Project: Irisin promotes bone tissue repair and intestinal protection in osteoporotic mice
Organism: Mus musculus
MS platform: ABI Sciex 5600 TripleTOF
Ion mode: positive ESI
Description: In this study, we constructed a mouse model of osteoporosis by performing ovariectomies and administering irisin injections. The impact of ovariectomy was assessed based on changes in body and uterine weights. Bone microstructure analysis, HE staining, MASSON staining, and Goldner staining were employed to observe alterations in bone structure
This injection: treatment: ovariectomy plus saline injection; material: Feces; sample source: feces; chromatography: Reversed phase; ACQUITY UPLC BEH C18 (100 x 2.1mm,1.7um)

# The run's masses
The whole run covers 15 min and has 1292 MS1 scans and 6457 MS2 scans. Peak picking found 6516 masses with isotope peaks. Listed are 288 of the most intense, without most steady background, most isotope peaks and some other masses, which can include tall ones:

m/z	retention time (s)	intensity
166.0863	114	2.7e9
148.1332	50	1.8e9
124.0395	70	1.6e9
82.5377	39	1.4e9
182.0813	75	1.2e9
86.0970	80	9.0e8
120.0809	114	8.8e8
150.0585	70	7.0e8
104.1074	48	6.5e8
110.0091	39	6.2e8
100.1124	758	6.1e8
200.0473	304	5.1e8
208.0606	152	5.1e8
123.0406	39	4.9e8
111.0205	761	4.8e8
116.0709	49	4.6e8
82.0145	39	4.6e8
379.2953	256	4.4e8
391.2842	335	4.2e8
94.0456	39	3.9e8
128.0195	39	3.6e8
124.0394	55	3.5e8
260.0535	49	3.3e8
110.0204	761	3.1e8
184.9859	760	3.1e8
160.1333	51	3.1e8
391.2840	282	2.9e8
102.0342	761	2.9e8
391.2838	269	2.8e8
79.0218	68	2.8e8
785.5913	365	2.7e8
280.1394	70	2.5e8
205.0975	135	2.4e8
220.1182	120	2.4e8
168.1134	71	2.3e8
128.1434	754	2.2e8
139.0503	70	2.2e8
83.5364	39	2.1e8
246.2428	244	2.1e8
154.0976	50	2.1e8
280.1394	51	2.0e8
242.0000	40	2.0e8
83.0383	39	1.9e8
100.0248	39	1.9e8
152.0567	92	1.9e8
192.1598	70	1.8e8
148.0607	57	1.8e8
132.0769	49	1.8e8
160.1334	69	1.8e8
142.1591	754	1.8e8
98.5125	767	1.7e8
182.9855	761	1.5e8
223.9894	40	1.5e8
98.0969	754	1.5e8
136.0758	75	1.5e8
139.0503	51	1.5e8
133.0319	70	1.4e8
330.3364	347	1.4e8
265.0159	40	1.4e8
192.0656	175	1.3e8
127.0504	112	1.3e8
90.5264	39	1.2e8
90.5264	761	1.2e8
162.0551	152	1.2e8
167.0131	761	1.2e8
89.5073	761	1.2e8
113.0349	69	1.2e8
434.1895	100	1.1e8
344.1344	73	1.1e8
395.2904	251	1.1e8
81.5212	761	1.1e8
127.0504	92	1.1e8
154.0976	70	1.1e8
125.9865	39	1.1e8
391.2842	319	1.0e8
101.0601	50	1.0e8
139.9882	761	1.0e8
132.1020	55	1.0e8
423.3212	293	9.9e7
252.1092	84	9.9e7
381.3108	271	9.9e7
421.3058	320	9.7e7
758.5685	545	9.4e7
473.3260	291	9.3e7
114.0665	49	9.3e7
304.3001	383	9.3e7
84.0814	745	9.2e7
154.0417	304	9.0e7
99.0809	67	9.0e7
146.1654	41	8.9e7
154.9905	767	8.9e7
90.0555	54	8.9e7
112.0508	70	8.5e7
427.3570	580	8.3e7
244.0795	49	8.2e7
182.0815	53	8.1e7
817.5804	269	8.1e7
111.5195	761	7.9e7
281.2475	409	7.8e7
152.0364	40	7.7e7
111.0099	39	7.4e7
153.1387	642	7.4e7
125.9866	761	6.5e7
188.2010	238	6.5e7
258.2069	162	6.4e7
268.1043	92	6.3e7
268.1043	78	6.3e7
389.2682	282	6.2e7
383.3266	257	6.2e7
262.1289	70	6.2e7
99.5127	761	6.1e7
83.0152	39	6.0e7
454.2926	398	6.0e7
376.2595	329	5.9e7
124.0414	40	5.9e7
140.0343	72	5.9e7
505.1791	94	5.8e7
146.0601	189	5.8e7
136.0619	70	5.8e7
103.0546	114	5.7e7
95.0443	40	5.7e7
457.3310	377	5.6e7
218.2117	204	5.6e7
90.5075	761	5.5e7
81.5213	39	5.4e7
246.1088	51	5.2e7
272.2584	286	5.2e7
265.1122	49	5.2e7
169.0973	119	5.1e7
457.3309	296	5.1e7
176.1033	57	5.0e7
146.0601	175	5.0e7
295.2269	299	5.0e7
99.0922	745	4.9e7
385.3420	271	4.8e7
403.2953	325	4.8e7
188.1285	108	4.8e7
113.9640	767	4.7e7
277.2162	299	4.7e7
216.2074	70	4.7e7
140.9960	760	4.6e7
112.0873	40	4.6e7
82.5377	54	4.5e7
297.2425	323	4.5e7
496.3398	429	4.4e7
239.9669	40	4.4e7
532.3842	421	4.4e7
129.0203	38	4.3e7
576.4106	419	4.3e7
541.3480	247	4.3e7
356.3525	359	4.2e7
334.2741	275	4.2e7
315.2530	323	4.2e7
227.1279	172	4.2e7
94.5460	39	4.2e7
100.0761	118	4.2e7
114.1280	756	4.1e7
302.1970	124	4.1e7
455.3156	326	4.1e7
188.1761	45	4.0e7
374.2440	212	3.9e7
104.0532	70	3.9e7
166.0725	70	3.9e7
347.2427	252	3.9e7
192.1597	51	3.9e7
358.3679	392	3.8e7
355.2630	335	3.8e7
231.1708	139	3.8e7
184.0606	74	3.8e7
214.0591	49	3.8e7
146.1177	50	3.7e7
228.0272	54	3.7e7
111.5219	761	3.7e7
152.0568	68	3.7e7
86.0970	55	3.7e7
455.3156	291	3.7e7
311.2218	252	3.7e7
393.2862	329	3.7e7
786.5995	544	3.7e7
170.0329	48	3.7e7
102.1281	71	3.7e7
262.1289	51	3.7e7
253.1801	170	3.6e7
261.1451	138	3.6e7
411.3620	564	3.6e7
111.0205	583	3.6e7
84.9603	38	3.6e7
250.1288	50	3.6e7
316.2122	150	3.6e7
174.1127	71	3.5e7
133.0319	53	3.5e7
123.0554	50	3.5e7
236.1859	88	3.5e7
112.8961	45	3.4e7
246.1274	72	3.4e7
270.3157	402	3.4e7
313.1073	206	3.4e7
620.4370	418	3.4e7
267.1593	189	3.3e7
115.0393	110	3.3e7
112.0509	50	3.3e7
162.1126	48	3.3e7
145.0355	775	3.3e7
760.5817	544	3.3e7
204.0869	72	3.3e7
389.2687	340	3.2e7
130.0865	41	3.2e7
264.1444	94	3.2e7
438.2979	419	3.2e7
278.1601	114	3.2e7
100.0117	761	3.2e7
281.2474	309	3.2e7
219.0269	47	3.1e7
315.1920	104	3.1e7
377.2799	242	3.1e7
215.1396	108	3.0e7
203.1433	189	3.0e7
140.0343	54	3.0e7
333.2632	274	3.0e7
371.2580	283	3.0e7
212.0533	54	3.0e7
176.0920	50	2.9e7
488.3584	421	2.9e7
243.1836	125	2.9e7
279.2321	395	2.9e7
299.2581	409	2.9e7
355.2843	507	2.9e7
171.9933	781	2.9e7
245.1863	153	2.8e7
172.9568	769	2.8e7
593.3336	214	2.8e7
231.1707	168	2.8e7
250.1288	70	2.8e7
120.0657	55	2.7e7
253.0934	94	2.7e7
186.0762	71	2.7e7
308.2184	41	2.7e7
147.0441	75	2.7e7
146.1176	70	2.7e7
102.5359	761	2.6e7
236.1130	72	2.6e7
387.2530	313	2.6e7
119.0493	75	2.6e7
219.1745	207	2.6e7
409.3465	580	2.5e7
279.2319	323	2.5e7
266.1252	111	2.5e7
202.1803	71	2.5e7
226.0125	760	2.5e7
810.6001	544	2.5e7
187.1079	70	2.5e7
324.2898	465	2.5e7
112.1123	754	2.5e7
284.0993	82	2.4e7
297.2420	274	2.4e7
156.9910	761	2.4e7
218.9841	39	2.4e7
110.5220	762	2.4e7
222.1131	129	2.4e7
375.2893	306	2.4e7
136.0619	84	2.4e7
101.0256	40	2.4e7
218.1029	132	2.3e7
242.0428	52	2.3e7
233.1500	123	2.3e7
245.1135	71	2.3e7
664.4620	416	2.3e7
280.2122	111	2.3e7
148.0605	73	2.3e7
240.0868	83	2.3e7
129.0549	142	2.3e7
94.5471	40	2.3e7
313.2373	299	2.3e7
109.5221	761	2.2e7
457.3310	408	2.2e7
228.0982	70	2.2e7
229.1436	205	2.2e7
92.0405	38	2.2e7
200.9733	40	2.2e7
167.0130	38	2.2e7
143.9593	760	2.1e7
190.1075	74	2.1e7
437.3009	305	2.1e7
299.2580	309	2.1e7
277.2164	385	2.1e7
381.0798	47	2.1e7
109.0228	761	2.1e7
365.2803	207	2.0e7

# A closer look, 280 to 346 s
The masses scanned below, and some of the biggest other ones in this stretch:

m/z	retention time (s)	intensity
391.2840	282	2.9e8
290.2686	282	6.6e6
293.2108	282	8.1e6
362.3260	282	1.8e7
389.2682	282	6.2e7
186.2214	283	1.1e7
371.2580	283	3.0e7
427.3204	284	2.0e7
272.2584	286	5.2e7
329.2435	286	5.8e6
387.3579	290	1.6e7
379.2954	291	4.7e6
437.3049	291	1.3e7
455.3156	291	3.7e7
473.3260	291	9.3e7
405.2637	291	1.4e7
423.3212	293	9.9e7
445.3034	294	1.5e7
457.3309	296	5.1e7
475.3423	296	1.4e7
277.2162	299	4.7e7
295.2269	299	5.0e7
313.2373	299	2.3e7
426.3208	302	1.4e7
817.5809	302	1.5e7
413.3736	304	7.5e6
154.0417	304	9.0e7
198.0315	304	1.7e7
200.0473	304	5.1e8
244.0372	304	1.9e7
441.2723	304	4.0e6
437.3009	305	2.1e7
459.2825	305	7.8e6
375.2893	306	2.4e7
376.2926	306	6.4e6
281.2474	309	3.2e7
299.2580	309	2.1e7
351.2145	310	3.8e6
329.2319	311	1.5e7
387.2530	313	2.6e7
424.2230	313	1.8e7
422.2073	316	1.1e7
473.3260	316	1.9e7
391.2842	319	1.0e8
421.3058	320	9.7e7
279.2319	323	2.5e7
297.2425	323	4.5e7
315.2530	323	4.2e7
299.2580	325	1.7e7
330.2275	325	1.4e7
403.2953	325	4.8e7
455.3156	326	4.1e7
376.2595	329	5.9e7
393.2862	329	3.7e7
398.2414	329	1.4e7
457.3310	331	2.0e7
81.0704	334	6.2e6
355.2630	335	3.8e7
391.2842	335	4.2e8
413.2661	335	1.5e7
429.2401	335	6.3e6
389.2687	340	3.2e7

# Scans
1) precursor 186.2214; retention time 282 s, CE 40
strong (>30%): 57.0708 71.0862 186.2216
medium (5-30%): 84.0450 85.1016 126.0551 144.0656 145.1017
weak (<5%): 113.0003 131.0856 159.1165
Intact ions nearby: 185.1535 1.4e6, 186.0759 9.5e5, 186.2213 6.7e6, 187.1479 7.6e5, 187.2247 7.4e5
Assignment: The ion is C12H28N+. Estimated probability 1.00.
Fragment ions:
- 57.0708 = C4H9+
- 71.0862 = C5H11+
- 85.1016 = C6H13+
- 186.2216 = C12H28N+ precursor

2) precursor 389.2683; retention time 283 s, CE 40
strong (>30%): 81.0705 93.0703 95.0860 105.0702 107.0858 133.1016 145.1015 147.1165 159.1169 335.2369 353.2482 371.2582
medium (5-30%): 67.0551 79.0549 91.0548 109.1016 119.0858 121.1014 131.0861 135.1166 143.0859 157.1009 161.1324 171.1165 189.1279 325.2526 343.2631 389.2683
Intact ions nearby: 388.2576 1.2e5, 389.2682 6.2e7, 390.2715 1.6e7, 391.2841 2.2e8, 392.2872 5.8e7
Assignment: The ion is C24H37O4+. Estimated probability 1.00.
Fragment ions:
- 67.0551 = C5H7+
- 79.0549 = C6H7+
- 81.0705 = C6H9+
- 91.0548 = C7H7+
- 93.0703 = C7H9+
- 95.0860 = C7H11+
- 105.0702 = C8H9+
- 107.0858 = C8H11+
- 109.1016 = C8H13+
- 119.0858 = C9H11+
- 121.1014 = C9H13+
- 131.0861 = C10H11+
- 133.1016 = C10H13+
- 135.1166 = C10H15+
- 143.0859 = C11H11+
- 145.1015 = C11H13+
- 147.1165 = C11H15+
- 157.1009 = C12H13+
- 159.1169 = C12H15+
- 161.1324 = C12H17+
- 189.1279 = C13H17O+
- 325.2526 = C23H33O+ (CH2O2 + H2O lost)
- 335.2369 = C24H31O+ (3 H2O lost)
- 343.2631 = C23H35O2+ (CH2O2 lost)
- 353.2482 = C24H33O2+ (2 H2O lost)
- 371.2582 = C24H35O3+ (H2O lost)
- 389.2683 = C24H37O4+ precursor

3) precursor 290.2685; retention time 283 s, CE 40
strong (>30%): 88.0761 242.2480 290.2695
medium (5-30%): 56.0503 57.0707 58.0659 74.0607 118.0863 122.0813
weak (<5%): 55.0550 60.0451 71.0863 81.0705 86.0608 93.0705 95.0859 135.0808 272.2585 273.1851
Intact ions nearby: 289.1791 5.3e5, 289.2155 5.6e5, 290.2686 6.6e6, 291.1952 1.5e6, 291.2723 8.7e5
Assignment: The ion is C16H36NO3+. Estimated probability 0.99.
Fragment ions:
- 55.0550 = C4H7+
- 56.0503 = C3H6N+
- 57.0707 = C4H9+
- 58.0659 = C3H8N+
- 60.0451 = C2H6NO+
- 71.0863 = C5H11+
- 74.0607 = C3H8NO+
- 81.0705 = C6H9+
- 86.0608 = C4H8NO+
- 88.0761 = C4H10NO+
- 93.0705 = C7H9+
- 95.0859 = C7H11+
- 118.0863 = C5H12NO2+
- 122.0813 = C4H12NO3+
- 242.2480 = C15H32NO+ (CH4O2 lost)
- 272.2585 = C16H34NO2+ (H2O lost)
- 290.2695 = C16H36NO3+ precursor

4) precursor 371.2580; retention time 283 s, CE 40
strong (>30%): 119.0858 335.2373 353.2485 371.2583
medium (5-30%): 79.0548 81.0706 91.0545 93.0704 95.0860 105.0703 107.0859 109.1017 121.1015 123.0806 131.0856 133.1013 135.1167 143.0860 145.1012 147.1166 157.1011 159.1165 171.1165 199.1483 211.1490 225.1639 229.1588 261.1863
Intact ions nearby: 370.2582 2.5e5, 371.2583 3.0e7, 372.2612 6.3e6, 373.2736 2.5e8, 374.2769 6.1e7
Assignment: Comes out with scan 2, which has this ion among its fragments, so it may be a piece formed before the scan. Going by this scan only: The ion is C24H35O3+. Estimated probability 1.00.
Fragment ions:
- 79.0548 = C6H7+
- 81.0706 = C6H9+
- 91.0545 = C7H7+
- 93.0704 = C7H9+
- 95.0860 = C7H11+
- 105.0703 = C8H9+
- 107.0859 = C8H11+
- 109.1017 = C8H13+
- 119.0858 = C9H11+
- 121.1015 = C9H13+
- 123.0806 = C8H11O+
- 131.0856 = C10H11+
- 133.1013 = C10H13+
- 135.1167 = C10H15+
- 143.0860 = C11H11+
- 145.1012 = C11H13+
- 147.1166 = C11H15+
- 157.1011 = C12H13+
- 159.1165 = C12H15+
- 171.1165 = C13H15+
- 199.1483 = C15H19+
- 211.1490 = C16H19+
- 225.1639 = C17H21+
- 229.1588 = C16H21O+
- 261.1863 = C17H25O2+
- 335.2373 = C24H31O+ (2 H2O lost)
- 353.2485 = C24H33O2+ (H2O lost)
- 371.2583 = C24H35O3+ precursor

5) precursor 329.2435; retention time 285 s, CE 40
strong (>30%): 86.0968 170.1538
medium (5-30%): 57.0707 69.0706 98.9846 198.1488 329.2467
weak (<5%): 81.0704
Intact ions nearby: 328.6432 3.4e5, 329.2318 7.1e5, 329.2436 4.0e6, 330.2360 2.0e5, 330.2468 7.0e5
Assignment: Likely formula C17H32N2O4 ([M+H]+, ion C17H33N2O4+). Estimated probability 0.96. Likely class: Carboxylic acids and derivatives.
Fragment ions:
- 57.0707 = C4H9+
- 69.0706 = C5H9+
- 81.0704 = C6H9+
- 86.0968 = C5H12N+
- 170.1538 = C10H20NO+
- 198.1488 = C11H20NO2+
- 329.2467 = C17H33N2O4+ precursor

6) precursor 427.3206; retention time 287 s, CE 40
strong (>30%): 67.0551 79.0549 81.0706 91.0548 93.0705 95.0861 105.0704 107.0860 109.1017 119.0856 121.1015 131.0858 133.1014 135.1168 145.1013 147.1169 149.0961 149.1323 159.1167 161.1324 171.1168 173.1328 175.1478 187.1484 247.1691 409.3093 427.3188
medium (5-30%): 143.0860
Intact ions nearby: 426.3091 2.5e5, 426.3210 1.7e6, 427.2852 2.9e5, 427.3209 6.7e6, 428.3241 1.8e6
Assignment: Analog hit: 9-acetyl-17-hydroxy-10,14-dimethyl-20-oxahexacyclo[11.9.0.0<2,10>.0<4,9>.0<14, 19>.0<19,21>]docosane | CC(=O)C12CCCCC1CC1C3CC4OC45CC(O)CCC5(C)C3CCC12C | [M+H-H2O]+ | delta +58.0419 | +C3H6O. 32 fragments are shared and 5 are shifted. Ion formula C28H43O3+. Treat the relationship as a lead only.
Fragment ions:
- 67.0551 = C5H7+
- 79.0549 = C6H7+
- 81.0706 = C6H9+
- 91.0548 = C7H7+
- 93.0705 = C7H9+
- 95.0861 = C7H11+
- 105.0704 = C8H9+
- 107.0860 = C8H11+
- 109.1017 = C8H13+
- 119.0856 = C9H11+
- 121.1015 = C9H13+
- 131.0858 = C10H11+
- 133.1014 = C10H13+
- 135.1168 = C10H15+
- 143.0860 = C11H11+
- 145.1013 = C11H13+
- 147.1169 = C11H15+
- 149.0961 = C10H13O+
- 149.1323 = C11H17+
- 159.1167 = C12H15+
- 161.1324 = C12H17+
- 171.1168 = C13H15+
- 173.1328 = C13H17+
- 175.1478 = C13H19+
- 187.1484 = C14H19+
- 427.3188 = C28H43O3+ precursor

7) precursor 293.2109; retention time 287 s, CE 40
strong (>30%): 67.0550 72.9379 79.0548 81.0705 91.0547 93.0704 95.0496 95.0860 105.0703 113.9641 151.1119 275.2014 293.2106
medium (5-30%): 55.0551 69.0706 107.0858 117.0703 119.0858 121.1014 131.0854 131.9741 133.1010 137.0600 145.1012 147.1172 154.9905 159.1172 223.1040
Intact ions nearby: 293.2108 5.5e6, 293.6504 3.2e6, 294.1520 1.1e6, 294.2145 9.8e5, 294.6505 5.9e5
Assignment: The ion is C18H29O3+. Estimated probability 0.99.
Fragment ions:
- 55.0551 = C4H7+
- 67.0550 = C5H7+
- 69.0706 = C5H9+
- 79.0548 = C6H7+
- 81.0705 = C6H9+
- 91.0547 = C7H7+
- 93.0704 = C7H9+
- 95.0496 = C6H7O+
- 95.0860 = C7H11+
- 105.0703 = C8H9+
- 107.0858 = C8H11+
- 117.0703 = C9H9+
- 119.0858 = C9H11+
- 121.1014 = C9H13+
- 131.0854 = C10H11+
- 133.1010 = C10H13+
- 137.0600 = C8H9O2+
- 145.1012 = C11H13+
- 147.1172 = C11H15+
- 151.1119 = C10H15O+
- 159.1172 = C12H15+
- 275.2014 = C18H27O2+ (H2O lost)
- 293.2106 = C18H29O3+ precursor

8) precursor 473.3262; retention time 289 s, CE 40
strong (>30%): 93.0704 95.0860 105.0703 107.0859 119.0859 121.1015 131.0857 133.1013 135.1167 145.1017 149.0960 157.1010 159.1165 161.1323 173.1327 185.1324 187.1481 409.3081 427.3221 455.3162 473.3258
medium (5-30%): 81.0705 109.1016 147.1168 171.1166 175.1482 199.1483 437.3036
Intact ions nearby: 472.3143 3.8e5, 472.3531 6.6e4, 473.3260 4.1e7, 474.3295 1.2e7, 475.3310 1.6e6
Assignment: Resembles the [M+H-H2O]+ spectrum of Asiatic Acid (CC1CCC2(C(=O)O)CCC3(C)C(=CCC4C5(C)CC(O)C(O)C(C)(CO)C5CCC43C)C2C1C, m/z 471.3469); the precursor differs by +O -CH2. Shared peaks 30, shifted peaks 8. Ion formula C29H45O5+. Treat the relationship as a lead only.
Fragment ions:
- 81.0705 = C6H9+
- 93.0704 = C7H9+
- 95.0860 = C7H11+
- 105.0703 = C8H9+
- 107.0859 = C8H11+
- 109.1016 = C8H13+
- 119.0859 = C9H11+
- 121.1015 = C9H13+
- 131.0857 = C10H11+
- 133.1013 = C10H13+
- 135.1167 = C10H15+
- 145.1017 = C11H13+
- 147.1168 = C11H15+
- 149.0960 = C10H13O+
- 157.1010 = C12H13+
- 159.1165 = C12H15+
- 161.1323 = C12H17+
- 171.1166 = C13H15+
- 173.1327 = C13H17+
- 175.1482 = C13H19+
- 187.1481 = C14H19+
- 199.1483 = C15H19+
- 427.3221 = C28H43O3+ (CH2O2 lost)
- 455.3162 = C29H43O4+ (H2O lost)
- 473.3258 = C29H45O5+ precursor

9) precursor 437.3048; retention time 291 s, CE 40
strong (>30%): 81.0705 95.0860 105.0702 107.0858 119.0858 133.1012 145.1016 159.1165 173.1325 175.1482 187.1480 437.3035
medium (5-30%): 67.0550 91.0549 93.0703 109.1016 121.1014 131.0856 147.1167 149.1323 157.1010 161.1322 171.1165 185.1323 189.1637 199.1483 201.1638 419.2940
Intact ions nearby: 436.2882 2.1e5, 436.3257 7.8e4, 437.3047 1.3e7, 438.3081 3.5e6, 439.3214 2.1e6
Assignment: Appears at about the same time as scan 8, and the two masses fit one molecule, C29H44O5, as [M+H]+ there and [M+H-2H2O]+ here. Without that clue: Small ions: 173.1325 C13H17+, 145.1016 C11H13+, 133.1012 C10H13+, 131.0856 C10H11+, 121.1014 C9H13+, 119.0858 C9H11+, 109.1016 C8H13+, 107.0858 C8H11+, 105.0702 C8H9+, 95.0860 C7H11+, 93.0703 C7H9+, 91.0549 C7H7+, 81.0705 C6H9+, 67.0550 C5H7+. Often a marker: 91.0549 (benzyl or tropylium); isomers are possible.

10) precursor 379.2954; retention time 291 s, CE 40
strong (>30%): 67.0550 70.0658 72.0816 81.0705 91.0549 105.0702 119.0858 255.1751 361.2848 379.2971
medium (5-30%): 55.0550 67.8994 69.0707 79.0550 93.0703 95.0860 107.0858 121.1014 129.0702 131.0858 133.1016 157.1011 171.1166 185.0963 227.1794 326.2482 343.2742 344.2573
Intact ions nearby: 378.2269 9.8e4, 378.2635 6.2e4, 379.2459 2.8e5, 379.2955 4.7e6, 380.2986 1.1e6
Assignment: Likely formula C22H38N2O3 ([M+H]+, ion C22H39N2O3+). Estimated probability 0.86.
Fragment ions:
- 55.0550 = C4H7+
- 67.0550 = C5H7+
- 69.0707 = C5H9+
- 70.0658 = C4H8N+
- 72.0816 = C4H10N+
- 79.0550 = C6H7+
- 81.0705 = C6H9+
- 91.0549 = C7H7+
- 93.0703 = C7H9+
- 95.0860 = C7H11+
- 105.0702 = C8H9+
- 107.0858 = C8H11+
- 119.0858 = C9H11+
- 121.1014 = C9H13+
- 129.0702 = C10H9+
- 131.0858 = C10H11+
- 133.1016 = C10H13+
- 157.1011 = C12H13+
- 171.1166 = C13H15+
- 185.0963 = C13H13O+
- 326.2482 = C22H32NO+ (2 H2O + NH3 lost)
- 379.2971 = C22H39N2O3+ precursor

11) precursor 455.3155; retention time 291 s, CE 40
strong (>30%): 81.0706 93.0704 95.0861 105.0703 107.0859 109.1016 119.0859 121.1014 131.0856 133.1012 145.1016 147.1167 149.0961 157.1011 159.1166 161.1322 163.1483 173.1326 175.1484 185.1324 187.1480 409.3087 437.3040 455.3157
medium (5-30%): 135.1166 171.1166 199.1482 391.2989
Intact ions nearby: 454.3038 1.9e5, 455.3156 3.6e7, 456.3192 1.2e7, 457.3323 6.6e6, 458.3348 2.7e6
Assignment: Comes out with scan 8, and together they fit one molecule, C29H44O5, as [M+H]+ there and [M+H-H2O]+ here. That would make the ion C29H43O4+.
Fragment ions:
- 81.0706 = C6H9+
- 93.0704 = C7H9+
- 95.0861 = C7H11+
- 105.0703 = C8H9+
- 107.0859 = C8H11+
- 109.1016 = C8H13+
- 119.0859 = C9H11+
- 121.1014 = C9H13+
- 131.0856 = C10H11+
- 133.1012 = C10H13+
- 135.1166 = C10H15+
- 145.1016 = C11H13+
- 147.1167 = C11H15+
- 149.0961 = C10H13O+
- 157.1011 = C12H13+
- 159.1166 = C12H15+
- 161.1322 = C12H17+
- 163.1483 = C12H19+
- 171.1166 = C13H15+
- 173.1326 = C13H17+
- 175.1484 = C13H19+
- 185.1324 = C14H17+
- 187.1480 = C14H19+
- 199.1482 = C15H19+
- 455.3157 = C29H43O4+ precursor

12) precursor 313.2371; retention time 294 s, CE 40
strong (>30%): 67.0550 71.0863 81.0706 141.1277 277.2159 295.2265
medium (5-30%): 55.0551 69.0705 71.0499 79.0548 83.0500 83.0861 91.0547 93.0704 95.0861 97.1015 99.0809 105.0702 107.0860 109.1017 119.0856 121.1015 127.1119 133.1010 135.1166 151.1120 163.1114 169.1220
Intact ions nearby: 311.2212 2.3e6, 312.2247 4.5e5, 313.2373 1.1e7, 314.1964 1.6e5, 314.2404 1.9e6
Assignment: The ion is C18H33O4+. Estimated probability 1.00.
Fragment ions:
- 55.0551 = C4H7+
- 67.0550 = C5H7+
- 69.0705 = C5H9+
- 71.0499 = C4H7O+
- 71.0863 = C5H11+
- 79.0548 = C6H7+
- 81.0706 = C6H9+
- 83.0500 = C5H7O+
- 83.0861 = C6H11+
- 91.0547 = C7H7+
- 93.0704 = C7H9+
- 95.0861 = C7H11+
- 97.1015 = C7H13+
- 99.0809 = C6H11O+
- 105.0702 = C8H9+
- 107.0860 = C8H11+
- 109.1017 = C8H13+
- 119.0856 = C9H11+
- 121.1015 = C9H13+
- 127.1119 = C8H15O+
- 133.1010 = C10H13+
- 135.1166 = C10H15+
- 141.1277 = C9H17O+
- 151.1120 = C10H15O+
- 163.1114 = C11H15O+
- 169.1220 = C10H17O2+

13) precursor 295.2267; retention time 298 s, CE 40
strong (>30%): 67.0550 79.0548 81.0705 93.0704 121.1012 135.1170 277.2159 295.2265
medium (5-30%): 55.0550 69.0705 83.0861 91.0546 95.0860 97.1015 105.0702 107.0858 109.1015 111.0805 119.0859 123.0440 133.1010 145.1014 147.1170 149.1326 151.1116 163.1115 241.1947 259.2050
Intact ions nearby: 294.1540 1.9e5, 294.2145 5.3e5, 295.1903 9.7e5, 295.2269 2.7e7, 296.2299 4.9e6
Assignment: Elutes with scan 12, and together they fit one molecule, C18H32O4, as [M+H]+ there and [M+H-H2O]+ here. That would make the ion C18H31O3+.
Fragment ions:
- 55.0550 = C4H7+
- 67.0550 = C5H7+
- 69.0705 = C5H9+
- 79.0548 = C6H7+
- 81.0705 = C6H9+
- 83.0861 = C6H11+
- 91.0546 = C7H7+
- 93.0704 = C7H9+
- 95.0860 = C7H11+
- 97.1015 = C7H13+
- 105.0702 = C8H9+
- 107.0858 = C8H11+
- 109.1015 = C8H13+
- 111.0805 = C7H11O+
- 119.0859 = C9H11+
- 121.1012 = C9H13+
- 123.0440 = C7H7O2+
- 133.1010 = C10H13+
- 135.1170 = C10H15+
- 145.1014 = C11H13+
- 147.1170 = C11H15+
- 149.1326 = C11H17+
- 151.1116 = C10H15O+
- 163.1115 = C11H15O+
- 295.2265 = C18H31O3+ precursor

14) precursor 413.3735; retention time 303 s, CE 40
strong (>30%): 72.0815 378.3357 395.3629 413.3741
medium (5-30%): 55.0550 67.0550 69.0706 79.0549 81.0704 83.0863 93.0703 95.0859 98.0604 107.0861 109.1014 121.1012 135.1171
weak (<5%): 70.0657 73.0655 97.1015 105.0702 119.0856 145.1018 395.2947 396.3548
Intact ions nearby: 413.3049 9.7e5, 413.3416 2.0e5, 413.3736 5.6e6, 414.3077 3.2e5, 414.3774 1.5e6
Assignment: Likely formula C24H48N2O3 ([M+H]+, ion C24H49N2O3+). Estimated probability 0.72.
Fragment ions:
- 55.0550 = C4H7+
- 67.0550 = C5H7+
- 69.0706 = C5H9+
- 70.0657 = C4H8N+
- 72.0815 = C4H10N+
- 73.0655 = C4H9O+
- 79.0549 = C6H7+
- 81.0704 = C6H9+
- 83.0863 = C6H11+
- 93.0703 = C7H9+
- 95.0859 = C7H11+
- 97.1015 = C7H13+
- 98.0604 = C5H8NO+
- 105.0702 = C8H9+
- 107.0861 = C8H11+
- 109.1014 = C8H13+
- 119.0856 = C9H11+
- 121.1012 = C9H13+
- 135.1171 = C10H15+
- 145.1018 = C11H13+
- 413.3741 = C24H49N2O3+ precursor

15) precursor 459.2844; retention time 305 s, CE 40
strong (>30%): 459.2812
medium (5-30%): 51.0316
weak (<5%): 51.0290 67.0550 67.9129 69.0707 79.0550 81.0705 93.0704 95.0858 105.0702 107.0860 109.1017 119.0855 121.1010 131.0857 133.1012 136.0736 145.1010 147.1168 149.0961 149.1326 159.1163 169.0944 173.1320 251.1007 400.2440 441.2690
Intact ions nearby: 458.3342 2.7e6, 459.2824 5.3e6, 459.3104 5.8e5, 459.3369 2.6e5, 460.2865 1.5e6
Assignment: Small ions: 149.1326 C11H17+, 147.1168 C11H15+, 133.1012 C10H13+, 131.0857 C10H11+, 121.1010 C9H13+, 119.0855 C9H11+, 109.1017 C8H13+, 107.0860 C8H11+, 105.0702 C8H9+, 95.0858 C7H11+, 93.0704 C7H9+, 81.0705 C6H9+, 79.0550 C6H7+, 69.0707 C5H9+, 67.0550 C5H7+.

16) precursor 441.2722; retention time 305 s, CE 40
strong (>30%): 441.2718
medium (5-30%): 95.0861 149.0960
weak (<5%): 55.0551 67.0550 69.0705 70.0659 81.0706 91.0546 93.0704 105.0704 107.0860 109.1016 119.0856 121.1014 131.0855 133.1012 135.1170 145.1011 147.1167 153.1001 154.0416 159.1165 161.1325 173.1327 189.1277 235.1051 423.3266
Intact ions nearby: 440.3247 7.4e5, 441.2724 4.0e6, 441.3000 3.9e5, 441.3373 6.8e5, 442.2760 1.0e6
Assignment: Best ion formula, uncertain: C24H38N2NaO4+. Another ion of the same compound would help confirm this. Estimated probability 0.80.
Fragment ions:
- 55.0551 = C4H7+
- 67.0550 = C5H7+
- 69.0705 = C5H9+
- 70.0659 = C4H8N+
- 81.0706 = C6H9+
- 91.0546 = C7H7+
- 93.0704 = C7H9+
- 95.0861 = C7H11+
- 105.0704 = C8H9+
- 107.0860 = C8H11+
- 109.1016 = C8H13+
- 119.0856 = C9H11+
- 121.1014 = C9H13+
- 131.0855 = C10H11+
- 133.1012 = C10H13+
- 135.1170 = C10H15+
- 145.1011 = C11H13+
- 147.1167 = C11H15+
- 149.0960 = C10H13O+
- 153.1001 = C6H14N2NaO+
- 154.0416 = C11H6O+•
- 159.1165 = C12H15+
- 161.1325 = C12H17+
- 173.1327 = C13H17+
- 189.1277 = C13H17O+
- 441.2718 = C24H38N2NaO4+ precursor

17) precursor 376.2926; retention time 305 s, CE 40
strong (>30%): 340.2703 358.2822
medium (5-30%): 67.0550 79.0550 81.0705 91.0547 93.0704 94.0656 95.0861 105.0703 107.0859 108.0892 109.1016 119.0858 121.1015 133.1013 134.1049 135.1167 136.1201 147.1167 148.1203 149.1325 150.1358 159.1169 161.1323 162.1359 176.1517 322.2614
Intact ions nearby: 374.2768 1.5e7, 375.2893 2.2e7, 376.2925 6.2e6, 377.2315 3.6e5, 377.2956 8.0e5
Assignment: Mass differences fit H2O to 358.2822. Small ions: 159.1169 C12H15+, 149.1325 C11H17+, 135.1167 C10H15+, 133.1013 C10H13+, 121.1015 C9H13+, 119.0858 C9H11+, 109.1016 C8H13+, 107.0859 C8H11+, 105.0703 C8H9+, 95.0861 C7H11+, 94.0656 C6H8N+, 93.0704 C7H9+, 91.0547 C7H7+, 81.0705 C6H9+, 79.0550 C6H7+, 67.0550 C5H7+.

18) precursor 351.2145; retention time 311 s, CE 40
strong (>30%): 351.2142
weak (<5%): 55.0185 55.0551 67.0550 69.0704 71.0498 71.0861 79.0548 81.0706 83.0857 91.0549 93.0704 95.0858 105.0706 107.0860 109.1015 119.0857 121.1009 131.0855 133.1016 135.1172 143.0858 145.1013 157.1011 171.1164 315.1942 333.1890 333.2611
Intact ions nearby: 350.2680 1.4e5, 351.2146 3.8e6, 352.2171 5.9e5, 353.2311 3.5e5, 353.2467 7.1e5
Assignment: Best ion formula, uncertain: C18H32NaO5+. Estimated probability 0.72.
Fragment ions:
- 55.0185 = C3H3O+
- 55.0551 = C4H7+
- 67.0550 = C5H7+
- 69.0704 = C5H9+
- 71.0498 = C4H7O+
- 71.0861 = C5H11+
- 79.0548 = C6H7+
- 81.0706 = C6H9+
- 83.0857 = C6H11+
- 91.0549 = C7H7+
- 93.0704 = C7H9+
- 95.0858 = C7H11+
- 105.0706 = C8H9+
- 107.0860 = C8H11+
- 109.1015 = C8H13+
- 119.0857 = C9H11+
- 121.1009 = C9H13+
- 131.0855 = C10H11+
- 133.1016 = C10H13+
- 135.1172 = C10H15+
- 143.0858 = C11H11+
- 145.1013 = C11H13+
- 157.1011 = C12H13+
- 351.2142 = C18H32NaO5+ precursor

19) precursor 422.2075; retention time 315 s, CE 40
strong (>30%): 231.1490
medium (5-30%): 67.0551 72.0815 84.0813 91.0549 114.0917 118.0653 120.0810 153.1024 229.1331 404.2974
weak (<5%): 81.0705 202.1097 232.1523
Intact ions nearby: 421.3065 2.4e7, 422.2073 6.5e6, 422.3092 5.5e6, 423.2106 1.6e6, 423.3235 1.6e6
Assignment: Likely formula C24H27N3O4 ([M+H]+, ion C24H28N3O4+).

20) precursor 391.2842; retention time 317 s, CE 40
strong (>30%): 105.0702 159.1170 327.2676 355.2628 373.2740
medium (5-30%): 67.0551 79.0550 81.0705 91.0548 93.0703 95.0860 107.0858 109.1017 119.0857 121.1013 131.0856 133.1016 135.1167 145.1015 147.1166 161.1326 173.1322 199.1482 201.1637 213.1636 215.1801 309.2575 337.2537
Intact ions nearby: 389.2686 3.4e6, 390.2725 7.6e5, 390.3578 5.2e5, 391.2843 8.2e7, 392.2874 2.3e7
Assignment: Likely formula C24H38O4 ([M+H]+, ion C24H39O4+). Estimated probability 0.80.
Structure candidates for C24H38O4 [M+H]+, most likely first:
- CC(CCC(=O)O)C1CCC2C3CC(=O)C4CC(O)CCC4(C)C3CCC12C: 9%
- 3beta,7beta-Dihydroxychol-5-en-24-oic Acid, CC(CCC(=O)O)C1CCC2C3C(O)C=C4CC(O)CCC4(C)C3CCC12C: 5%
- none of these: 86%
Fragment ions:
- 67.0551 = C5H7+
- 79.0550 = C6H7+
- 81.0705 = C6H9+
- 91.0548 = C7H7+
- 93.0703 = C7H9+
- 95.0860 = C7H11+
- 105.0702 = C8H9+
- 107.0858 = C8H11+
- 109.1017 = C8H13+
- 119.0857 = C9H11+
- 121.1013 = C9H13+
- 131.0856 = C10H11+
- 133.1016 = C10H13+
- 135.1167 = C10H15+
- 145.1015 = C11H13+
- 147.1166 = C11H15+
- 159.1170 = C12H15+
- 161.1326 = C12H17+
- 173.1322 = C13H17+
- 199.1482 = C15H19+
- 201.1637 = C15H21+
- 215.1801 = C16H23+
- 337.2537 = C24H33O+ (3 H2O lost)
- 373.2740 = C24H37O3+ (H2O lost)

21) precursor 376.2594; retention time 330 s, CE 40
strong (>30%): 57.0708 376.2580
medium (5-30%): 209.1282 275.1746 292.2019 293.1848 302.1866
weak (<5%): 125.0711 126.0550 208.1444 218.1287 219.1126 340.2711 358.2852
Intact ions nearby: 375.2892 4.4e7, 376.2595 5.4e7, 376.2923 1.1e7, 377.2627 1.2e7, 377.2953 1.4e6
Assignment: Small ions: 125.0711 C6H9N2O+, 57.0708 C4H9+.

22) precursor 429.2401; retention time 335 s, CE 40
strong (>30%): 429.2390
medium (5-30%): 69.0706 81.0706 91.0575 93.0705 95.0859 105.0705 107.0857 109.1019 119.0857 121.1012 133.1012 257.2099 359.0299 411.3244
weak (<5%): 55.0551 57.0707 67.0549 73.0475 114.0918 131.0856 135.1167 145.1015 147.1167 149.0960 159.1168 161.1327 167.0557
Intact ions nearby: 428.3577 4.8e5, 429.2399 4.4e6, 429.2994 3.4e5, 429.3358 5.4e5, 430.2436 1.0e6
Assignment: Small ions: 161.1327 C12H17+, 159.1168 C12H15+, 147.1167 C11H15+, 145.1015 C11H13+, 135.1167 C10H15+, 133.1012 C10H13+, 131.0856 C10H11+, 121.1012 C9H13+, 119.0857 C9H11+, 114.0918 C6H12NO+, 109.1019 C8H13+, 107.0857 C8H11+, 105.0705 C8H9+, 95.0859 C7H11+, 93.0705 C7H9+, 81.0706 C6H9+, 69.0706 C5H9+, 67.0549 C5H7+, 57.0707 C4H9+, 55.0551 C4H7+.

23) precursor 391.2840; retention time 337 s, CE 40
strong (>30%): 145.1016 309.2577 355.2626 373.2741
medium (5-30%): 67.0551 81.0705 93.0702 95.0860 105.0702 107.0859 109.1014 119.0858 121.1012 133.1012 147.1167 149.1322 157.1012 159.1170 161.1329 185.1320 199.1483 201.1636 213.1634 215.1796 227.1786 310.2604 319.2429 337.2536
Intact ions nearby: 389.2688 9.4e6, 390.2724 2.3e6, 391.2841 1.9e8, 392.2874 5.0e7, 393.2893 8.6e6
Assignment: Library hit: 12-Ketolithocholic acid; C24H38O4; [M+H]+; CC(CCC(=O)O)C1CCC2C3CCC4CC(O)CCC4(C)C3CC(=O)C12C.
Fragment ions:
- 67.0551 = C5H7+
- 81.0705 = C6H9+
- 93.0702 = C7H9+
- 95.0860 = C7H11+
- 105.0702 = C8H9+
- 107.0859 = C8H11+
- 109.1014 = C8H13+
- 119.0858 = C9H11+
- 121.1012 = C9H13+
- 133.1012 = C10H13+
- 145.1016 = C11H13+
- 147.1167 = C11H15+
- 149.1322 = C11H17+
- 157.1012 = C12H13+
- 159.1170 = C12H15+
- 161.1329 = C12H17+
- 199.1483 = C15H19+
- 201.1636 = C15H21+
- 215.1796 = C16H23+
- 309.2577 = C23H33+
- 319.2429 = C24H31+
- 337.2536 = C24H33O+ (3 H2O lost)
- 373.2741 = C24H37O3+ (H2O lost)

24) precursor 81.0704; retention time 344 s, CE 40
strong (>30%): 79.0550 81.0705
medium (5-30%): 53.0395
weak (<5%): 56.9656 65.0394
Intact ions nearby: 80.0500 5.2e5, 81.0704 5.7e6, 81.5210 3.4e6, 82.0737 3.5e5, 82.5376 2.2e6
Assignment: Mass differences fit C2H4 to 53.0395. Small ions: 79.0550 C6H7+, 65.0394 C5H5+.

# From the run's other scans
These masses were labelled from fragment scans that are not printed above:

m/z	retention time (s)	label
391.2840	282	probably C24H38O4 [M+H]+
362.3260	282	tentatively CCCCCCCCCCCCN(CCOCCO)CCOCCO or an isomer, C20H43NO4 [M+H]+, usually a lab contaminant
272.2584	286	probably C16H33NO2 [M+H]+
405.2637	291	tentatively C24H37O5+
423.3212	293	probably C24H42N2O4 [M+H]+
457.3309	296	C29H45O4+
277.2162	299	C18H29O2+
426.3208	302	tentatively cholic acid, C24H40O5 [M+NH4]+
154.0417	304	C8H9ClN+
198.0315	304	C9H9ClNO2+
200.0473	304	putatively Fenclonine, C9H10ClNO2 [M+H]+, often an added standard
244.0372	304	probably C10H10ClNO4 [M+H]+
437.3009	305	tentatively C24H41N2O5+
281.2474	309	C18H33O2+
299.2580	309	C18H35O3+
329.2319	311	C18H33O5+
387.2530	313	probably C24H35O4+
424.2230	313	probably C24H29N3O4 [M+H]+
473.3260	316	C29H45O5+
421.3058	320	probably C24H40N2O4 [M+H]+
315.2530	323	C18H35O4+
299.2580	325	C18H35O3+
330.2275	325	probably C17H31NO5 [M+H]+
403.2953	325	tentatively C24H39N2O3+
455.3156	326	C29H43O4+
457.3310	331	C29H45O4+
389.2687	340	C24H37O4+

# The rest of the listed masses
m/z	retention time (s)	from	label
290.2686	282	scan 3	C16H36NO3+
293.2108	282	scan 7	C18H29O3+
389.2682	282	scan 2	C24H37O4+
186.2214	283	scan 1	C12H28N+
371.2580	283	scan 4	C24H35O3+
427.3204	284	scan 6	C28H43O3+
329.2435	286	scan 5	probably C17H32N2O4 [M+H]+
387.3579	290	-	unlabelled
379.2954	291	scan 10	probably C22H38N2O3 [M+H]+
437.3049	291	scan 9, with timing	probably [M+H-2H2O]+ of the molecule that gives 473.3260 (C29H44O5)
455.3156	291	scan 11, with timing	probably [M+H-H2O]+ of the molecule that gives 473.3260 (C29H44O5)
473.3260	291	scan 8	C29H45O5+, which with 455.3156 and 437.3049 fits [M+H]+ of C29H44O5
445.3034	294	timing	probably [M+Na]+ of the molecule that gives 423.3212 (C24H42N2O4)
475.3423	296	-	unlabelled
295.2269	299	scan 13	C18H31O3+
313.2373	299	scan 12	C18H33O4+
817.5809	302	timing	probably [2M+H]+ of the molecule that gives 426.3208 (tentatively cholic acid)
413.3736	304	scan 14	probably C24H48N2O3 [M+H]+
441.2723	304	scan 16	tentatively C24H38N2NaO4+
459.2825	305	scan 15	unlabelled
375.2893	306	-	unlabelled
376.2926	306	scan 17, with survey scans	probably an isotope peak of 375.2893
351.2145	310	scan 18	tentatively C18H32NaO5+
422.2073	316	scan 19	probably C24H27N3O4 [M+H]+
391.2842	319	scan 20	probably C24H38O4 [M+H]+
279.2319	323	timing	probably [M+H-2H2O]+ of the molecule that gives 315.2530 (C18H34O4)
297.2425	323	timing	probably [M+H-H2O]+ of the molecule that gives 315.2530 (C18H34O4)
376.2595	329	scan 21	unlabelled
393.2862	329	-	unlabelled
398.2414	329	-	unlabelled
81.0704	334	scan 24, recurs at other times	unlabelled (perhaps background, or a peak's tail)
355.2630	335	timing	probably [M+H-2H2O]+ of the molecule that gives 391.2842 (putatively 12-Ketolithocholic acid)
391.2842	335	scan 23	putatively 12-Ketolithocholic acid, C24H38O4 [M+H]+
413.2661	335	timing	probably [M+Na]+ of the molecule that gives 391.2842 (putatively 12-Ketolithocholic acid)
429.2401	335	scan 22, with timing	probably [M+K]+ of the molecule that gives 391.2842 (putatively 12-Ketolithocholic acid)

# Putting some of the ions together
- At 291 s, 3 masses probably come from one molecule, C29H44O5: 473.3260 [M+H]+, 455.3156 [M+H-H2O]+ and 437.3049 [M+H-2H2O]+.
- At 293 s, 2 masses probably come from one molecule, C24H42N2O4: 423.3212 [M+H]+ and 445.3034 [M+Na]+.
- At 302 s, 2 masses probably come from one molecule, tentatively cholic acid (C24H40O5): 426.3208 [M+NH4]+ and 817.5809 [2M+H]+.
- At 323 s, 3 masses probably come from one molecule, C18H34O4: 315.2530 [M+H]+, 297.2425 [M+H-H2O]+ and 279.2319 [M+H-2H2O]+.
- At 335 s, 4 masses probably come from one molecule, putatively 12-Ketolithocholic acid (C24H38O4): 391.2842 [M+H]+, 413.2661 [M+Na]+, 429.2401 [M+K]+ and 355.2630 [M+H-2H2O]+.